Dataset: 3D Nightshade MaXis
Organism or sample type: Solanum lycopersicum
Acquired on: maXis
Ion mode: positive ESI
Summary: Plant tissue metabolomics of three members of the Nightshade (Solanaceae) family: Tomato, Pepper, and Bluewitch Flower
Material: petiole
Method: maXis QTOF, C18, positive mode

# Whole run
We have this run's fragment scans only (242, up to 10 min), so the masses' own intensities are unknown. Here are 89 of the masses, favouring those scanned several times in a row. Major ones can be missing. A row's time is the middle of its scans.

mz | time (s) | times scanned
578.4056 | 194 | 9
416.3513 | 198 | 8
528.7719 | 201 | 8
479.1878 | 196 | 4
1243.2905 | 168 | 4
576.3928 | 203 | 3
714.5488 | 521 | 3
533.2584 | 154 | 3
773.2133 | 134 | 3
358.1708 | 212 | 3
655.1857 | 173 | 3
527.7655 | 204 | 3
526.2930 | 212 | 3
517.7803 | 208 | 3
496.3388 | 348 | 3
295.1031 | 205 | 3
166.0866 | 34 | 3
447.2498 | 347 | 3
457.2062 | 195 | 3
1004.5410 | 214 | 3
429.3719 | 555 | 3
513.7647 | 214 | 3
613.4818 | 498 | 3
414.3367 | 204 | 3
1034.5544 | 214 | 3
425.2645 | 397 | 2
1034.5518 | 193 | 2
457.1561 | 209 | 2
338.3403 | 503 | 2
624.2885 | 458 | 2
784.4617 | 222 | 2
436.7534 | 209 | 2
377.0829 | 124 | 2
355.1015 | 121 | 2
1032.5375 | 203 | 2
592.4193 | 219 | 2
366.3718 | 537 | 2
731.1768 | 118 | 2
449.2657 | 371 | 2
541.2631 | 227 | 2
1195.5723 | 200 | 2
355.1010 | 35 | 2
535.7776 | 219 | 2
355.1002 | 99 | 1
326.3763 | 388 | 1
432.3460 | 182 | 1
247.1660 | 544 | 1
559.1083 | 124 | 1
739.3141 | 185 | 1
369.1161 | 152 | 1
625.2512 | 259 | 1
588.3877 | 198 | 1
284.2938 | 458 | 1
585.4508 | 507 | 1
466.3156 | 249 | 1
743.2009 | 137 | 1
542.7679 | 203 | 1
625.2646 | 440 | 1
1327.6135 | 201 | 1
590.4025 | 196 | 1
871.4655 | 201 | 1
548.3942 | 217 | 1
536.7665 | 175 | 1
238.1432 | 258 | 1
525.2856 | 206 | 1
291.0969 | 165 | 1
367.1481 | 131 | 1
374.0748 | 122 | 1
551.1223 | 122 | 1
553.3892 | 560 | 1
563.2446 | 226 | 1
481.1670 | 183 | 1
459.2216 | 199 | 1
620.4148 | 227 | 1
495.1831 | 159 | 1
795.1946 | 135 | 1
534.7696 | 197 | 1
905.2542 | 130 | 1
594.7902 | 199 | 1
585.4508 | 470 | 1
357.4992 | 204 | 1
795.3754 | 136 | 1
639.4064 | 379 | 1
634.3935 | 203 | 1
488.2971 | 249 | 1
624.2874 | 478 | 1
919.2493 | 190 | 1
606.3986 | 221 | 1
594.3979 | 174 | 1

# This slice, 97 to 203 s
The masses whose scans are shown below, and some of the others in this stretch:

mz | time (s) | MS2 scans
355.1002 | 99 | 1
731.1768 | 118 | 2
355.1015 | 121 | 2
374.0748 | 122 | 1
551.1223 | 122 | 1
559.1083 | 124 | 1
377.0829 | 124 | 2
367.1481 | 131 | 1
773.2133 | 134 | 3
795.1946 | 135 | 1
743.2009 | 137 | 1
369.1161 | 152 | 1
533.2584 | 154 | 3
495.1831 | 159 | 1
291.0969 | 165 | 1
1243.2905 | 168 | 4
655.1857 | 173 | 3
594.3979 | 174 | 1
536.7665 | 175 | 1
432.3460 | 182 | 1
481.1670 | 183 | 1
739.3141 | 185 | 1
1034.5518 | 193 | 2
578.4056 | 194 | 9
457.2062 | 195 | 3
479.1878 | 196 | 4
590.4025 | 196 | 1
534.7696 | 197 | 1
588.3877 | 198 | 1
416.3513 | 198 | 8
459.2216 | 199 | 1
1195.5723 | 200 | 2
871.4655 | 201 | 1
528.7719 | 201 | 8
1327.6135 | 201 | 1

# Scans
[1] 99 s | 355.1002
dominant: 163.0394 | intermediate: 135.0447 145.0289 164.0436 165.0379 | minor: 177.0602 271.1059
[M+H]+ of C16H18O9, probably Chlorogenic Acid, O=C(C=Cc1ccc(O)c(O)c1)OC1CC(O)(C(=O)O)CC(O)C1O. Estimated probability 0.86. Likely class: Cinnamic acids and derivatives.
Structure candidates for C16H18O9 [M+H]+, most likely first:
- Chlorogenic Acid, O=C(C=Cc1ccc(O)c(O)c1)OC1CC(O)(C(=O)O)CC(O)C1O, p=0.86
- Cryptochlorogenic acid, O=C(C=Cc1ccc(O)c(O)c1)OC1C(O)CC(O)(C(=O)O)CC1O, p=0.04
- none of these, p=0.10

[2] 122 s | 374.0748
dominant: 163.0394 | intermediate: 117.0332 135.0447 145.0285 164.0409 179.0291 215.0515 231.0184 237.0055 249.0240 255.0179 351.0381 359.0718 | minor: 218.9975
Not annotated.

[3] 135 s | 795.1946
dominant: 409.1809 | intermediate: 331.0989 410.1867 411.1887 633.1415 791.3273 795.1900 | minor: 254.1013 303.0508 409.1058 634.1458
Likely formula C33H40O21 ([M+Na]+, ion C33H40NaO21+). Estimated probability 0.85. Likely class: Flavonoids.
Structure candidates for C33H40O21 [M+Na]+, most likely first:
- quercetin 3-rutinoside-7-galactoside, CC1OC(OCC2OC(Oc3c(-c4ccc(O)c(O)c4)oc4cc(OC5OC(CO)C(O)C(O)C5O)cc(O)c4c3=O)C(O)C(O)C2O)C(O)C(O)C1O, p=0.17
- CC1OC(Oc2cc(O)c3c(=O)c(OC4OC(CO)C(O)C(O)C4O)c(-c4ccc(O)c(O)c4)oc3c2)C(O)C(O)C1OC1OC(CO)C(O)C(O)C1O, p=0.07
- CC1OC(Oc2c(-c3ccc(O)c(O)c3)oc3cc(OC4OC(CO)C(O)C(O)C4O)cc(O)c3c2=O)C(OC2OC(CO)C(O)C(O)C2O)C(O)C1O, p=0.04
- none of these, p=0.72

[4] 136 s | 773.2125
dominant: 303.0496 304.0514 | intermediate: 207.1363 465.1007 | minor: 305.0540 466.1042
Appears at about the same time as scan 3, and together they fit one molecule, C33H40O21, as [M+Na]+ there and [M+H]+ here. Tentatively CC1OC(OCC2OC(Oc3cc(O)c4c(=O)c(OC5OC(CO)C(O)C(O)C5O)c(-c5ccc(O)c(O)c5)oc4c3)C(O)C(O)C2O)C(O)C(O)C1O or a related isomer (C33H40O21, [M+H]+). Estimated probability 0.53. Likely class: Flavonoids.

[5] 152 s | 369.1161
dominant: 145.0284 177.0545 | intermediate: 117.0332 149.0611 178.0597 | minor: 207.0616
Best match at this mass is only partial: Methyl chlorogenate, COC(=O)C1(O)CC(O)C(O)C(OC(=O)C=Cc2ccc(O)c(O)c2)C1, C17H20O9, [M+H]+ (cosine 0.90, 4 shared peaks).

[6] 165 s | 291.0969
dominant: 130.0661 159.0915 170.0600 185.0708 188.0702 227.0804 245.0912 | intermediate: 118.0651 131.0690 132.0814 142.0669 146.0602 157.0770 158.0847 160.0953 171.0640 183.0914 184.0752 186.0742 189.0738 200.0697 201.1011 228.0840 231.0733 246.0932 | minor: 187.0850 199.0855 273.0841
[M+H]+ of C14H14N2O5; best candidate, uncertain: Malonyltryptophan, O=C(O)CC(=O)NC(Cc1c[nH]c2ccccc12)C(=O)O. Estimated probability 0.67. Likely class: Carboxylic acids and derivatives.
Structure candidates for C14H14N2O5 [M+H]+, most likely first:
- Malonyltryptophan, O=C(O)CC(=O)NC(Cc1c[nH]c2ccccc12)C(=O)O, p=0.67
- none of these, p=0.33

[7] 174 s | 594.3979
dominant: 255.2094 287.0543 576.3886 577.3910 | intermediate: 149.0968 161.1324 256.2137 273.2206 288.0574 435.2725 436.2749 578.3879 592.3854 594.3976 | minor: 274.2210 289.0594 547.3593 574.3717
Best ion formula, uncertain: C33H56NO8+. Estimated probability 0.85.

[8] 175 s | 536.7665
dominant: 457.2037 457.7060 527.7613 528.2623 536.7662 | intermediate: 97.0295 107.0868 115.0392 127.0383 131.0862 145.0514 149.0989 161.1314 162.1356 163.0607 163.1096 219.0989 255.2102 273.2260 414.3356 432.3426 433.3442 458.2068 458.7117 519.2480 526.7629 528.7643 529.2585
By mass alone: 131.0862 C10H11+, 115.0392 C5H7O3+, 107.0868 C8H11+, 97.0295 C5H5O2+.

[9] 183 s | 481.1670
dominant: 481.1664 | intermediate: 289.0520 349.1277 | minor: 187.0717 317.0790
Likely formula C21H30O11 ([M+Na]+, ion C21H30NaO11+). A better scan would help confirm this. Estimated probability 0.91.

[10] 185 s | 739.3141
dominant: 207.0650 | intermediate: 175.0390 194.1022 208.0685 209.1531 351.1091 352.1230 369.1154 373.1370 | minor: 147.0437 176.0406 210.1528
Best ion formula, uncertain: C36H51O16+. Estimated probability 0.78.

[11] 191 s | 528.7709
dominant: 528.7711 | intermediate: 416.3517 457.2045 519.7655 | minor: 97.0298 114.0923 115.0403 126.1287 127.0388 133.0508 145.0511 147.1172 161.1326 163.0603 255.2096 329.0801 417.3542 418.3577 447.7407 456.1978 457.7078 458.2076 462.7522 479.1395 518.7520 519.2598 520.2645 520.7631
By mass alone: 161.1326 C12H17+, 147.1172 C11H15+, 126.1287 C8H16N+, 114.0923 C6H12NO+.

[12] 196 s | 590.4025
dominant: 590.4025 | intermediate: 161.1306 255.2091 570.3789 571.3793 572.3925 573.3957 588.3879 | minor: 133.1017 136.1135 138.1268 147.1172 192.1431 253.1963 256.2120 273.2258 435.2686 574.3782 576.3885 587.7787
Mass differences fit H2O to 572.3925. By mass alone: 147.1172 C11H15+, 133.1017 C10H13+.

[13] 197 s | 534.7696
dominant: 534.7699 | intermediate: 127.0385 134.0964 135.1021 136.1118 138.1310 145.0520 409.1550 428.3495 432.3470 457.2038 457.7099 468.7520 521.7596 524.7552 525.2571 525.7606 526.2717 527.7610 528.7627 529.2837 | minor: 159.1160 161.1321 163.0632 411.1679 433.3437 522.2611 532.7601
By mass alone: 161.1321 C12H17+, 136.1118 C9H14N+, 135.1021 C6H15O3+, 134.0964 C9H12N+.

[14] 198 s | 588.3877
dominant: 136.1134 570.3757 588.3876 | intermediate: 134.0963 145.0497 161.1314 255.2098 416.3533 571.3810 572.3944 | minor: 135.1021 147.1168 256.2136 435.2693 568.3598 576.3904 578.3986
Mass differences fit H2O to 570.3757. By mass alone: 147.1168 C11H15+, 134.0963 C9H12N+.

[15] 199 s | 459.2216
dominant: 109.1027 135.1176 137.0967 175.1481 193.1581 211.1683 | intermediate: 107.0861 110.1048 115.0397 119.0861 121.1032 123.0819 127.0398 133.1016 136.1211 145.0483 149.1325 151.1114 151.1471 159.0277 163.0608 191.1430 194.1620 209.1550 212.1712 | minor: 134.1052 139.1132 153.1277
Tentatively CC1=CC(=O)CC(C)(C)C1CCC(C)OC1OC(COC(=O)CC(=O)O)C(O)C(O)C1O or a related isomer (C22H34O10, [M+H]+). Estimated probability 0.67. Likely class: Fatty Acyls.

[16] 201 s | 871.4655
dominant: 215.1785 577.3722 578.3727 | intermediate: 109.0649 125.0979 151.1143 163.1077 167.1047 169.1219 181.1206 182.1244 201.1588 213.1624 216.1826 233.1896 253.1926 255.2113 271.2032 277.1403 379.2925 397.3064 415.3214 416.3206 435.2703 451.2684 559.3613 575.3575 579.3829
Likely formula C44H70O17 ([M+H]+, ion C44H71O17+). A better scan would help confirm this. Estimated probability 0.72.
Structure candidates for C44H70O17 [M+H]+, most likely first:
- CC1=C(CCC(C)COC2OC(CO)C(O)C(O)C2O)OC2CC3C4CC=C5CC(OC6OC(CO)C(OC7OCC(O)C(O)C7O)C(O)C6O)CCC5(C)C4CCC3(C)C12, p=0.04
- Capsicoside C3, CC1CCC2(OC1)OC1CC3C4CC=C5CC(OC6OC(CO)C(OC7OC(CO)C(O)C(OC8OCC(O)C(O)C8O)C7O)C(O)C6O)CCC5(C)C4CCC3(C)C1C2C, p=0.04
- CC1CCC2(OC1)OC1CC3C4CC=C5CC(OC6OC(CO)C(OC7OC(COC8OCC(O)C(O)C8O)C(O)C(O)C7O)C(O)C6O)CCC5(C)C4CCC3(C)C1C2C (in silico), p=0.03
- none of these, p=0.89

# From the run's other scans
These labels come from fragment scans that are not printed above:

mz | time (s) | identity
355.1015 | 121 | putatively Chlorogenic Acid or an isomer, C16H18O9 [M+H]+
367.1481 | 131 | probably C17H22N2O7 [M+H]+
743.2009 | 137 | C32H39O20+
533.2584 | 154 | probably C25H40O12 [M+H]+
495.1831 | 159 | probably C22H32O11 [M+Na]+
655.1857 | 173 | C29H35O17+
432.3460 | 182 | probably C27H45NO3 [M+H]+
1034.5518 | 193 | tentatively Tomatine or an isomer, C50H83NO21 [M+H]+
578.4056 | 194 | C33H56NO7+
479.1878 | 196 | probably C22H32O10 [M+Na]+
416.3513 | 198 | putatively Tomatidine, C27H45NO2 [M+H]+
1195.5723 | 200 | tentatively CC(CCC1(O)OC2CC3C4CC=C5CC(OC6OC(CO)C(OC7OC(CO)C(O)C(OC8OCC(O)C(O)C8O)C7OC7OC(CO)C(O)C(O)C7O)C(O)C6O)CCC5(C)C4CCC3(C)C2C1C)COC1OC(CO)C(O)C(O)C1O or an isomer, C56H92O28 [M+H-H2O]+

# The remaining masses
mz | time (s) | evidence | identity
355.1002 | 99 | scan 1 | likely Chlorogenic Acid, C16H18O9 [M+H]+
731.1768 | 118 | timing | probably [2M+Na]+ of the molecule that gives 355.1015 (putatively Chlorogenic Acid or an isomer)
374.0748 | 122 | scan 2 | unassigned
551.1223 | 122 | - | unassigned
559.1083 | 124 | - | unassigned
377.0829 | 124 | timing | probably [M+Na]+ of the molecule that gives 355.1015 (putatively Chlorogenic Acid or an isomer)
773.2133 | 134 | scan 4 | tentatively CC1OC(OCC2OC(Oc3cc(O)c4c(=O)c(OC5OC(CO)C(O)C(O)C5O)c(-c5ccc(O)c(O)c5)oc4c3)C(O)C(O)C2O)C(O)C(O)C1O or an isomer, C33H40O21 [M+H]+
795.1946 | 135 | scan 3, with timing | probably [M+Na]+ of the molecule that gives 773.2133 (C33H40O21)
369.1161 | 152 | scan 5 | unassigned
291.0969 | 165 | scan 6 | tentatively Malonyltryptophan, C14H14N2O5 [M+H]+
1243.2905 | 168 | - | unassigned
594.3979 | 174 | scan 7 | tentatively C33H56NO8+
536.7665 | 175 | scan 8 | unassigned
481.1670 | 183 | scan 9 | probably C21H30O11 [M+Na]+
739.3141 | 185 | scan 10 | tentatively C36H51O16+
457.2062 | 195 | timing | probably [M+H]+ of the molecule that gives 479.1878 (C22H32O10)
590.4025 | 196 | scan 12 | unassigned
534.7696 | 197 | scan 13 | unassigned
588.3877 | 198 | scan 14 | unassigned
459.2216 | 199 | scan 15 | tentatively CC1=CC(=O)CC(C)(C)C1CCC(C)OC1OC(COC(=O)CC(=O)O)C(O)C(O)C1O or an isomer, C22H34O10 [M+H]+
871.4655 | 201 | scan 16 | probably C44H70O17 [M+H]+
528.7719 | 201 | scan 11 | unassigned
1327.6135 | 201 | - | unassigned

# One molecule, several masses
- At 121 s, 3 masses probably come from one molecule, putatively Chlorogenic Acid or an isomer (C16H18O9): 355.1015 [M+H]+, 377.0829 [M+Na]+ and 731.1768 [2M+Na]+.
- At 134 s, 2 masses probably come from one molecule, tentatively CC1OC(OCC2OC(Oc3cc(O)c4c(=O)c(OC5OC(CO)C(O)C(O)C5O)c(-c5ccc(O)c(O)c5)oc4c3)C(O)C(O)C2O)C(O)C(O)C1O or an isomer (C33H40O21): 773.2133 [M+H]+ and 795.1946 [M+Na]+.
- At 196 s, 2 masses probably come from one molecule, C22H32O10: 479.1878 [M+Na]+ and 457.2062 [M+H]+.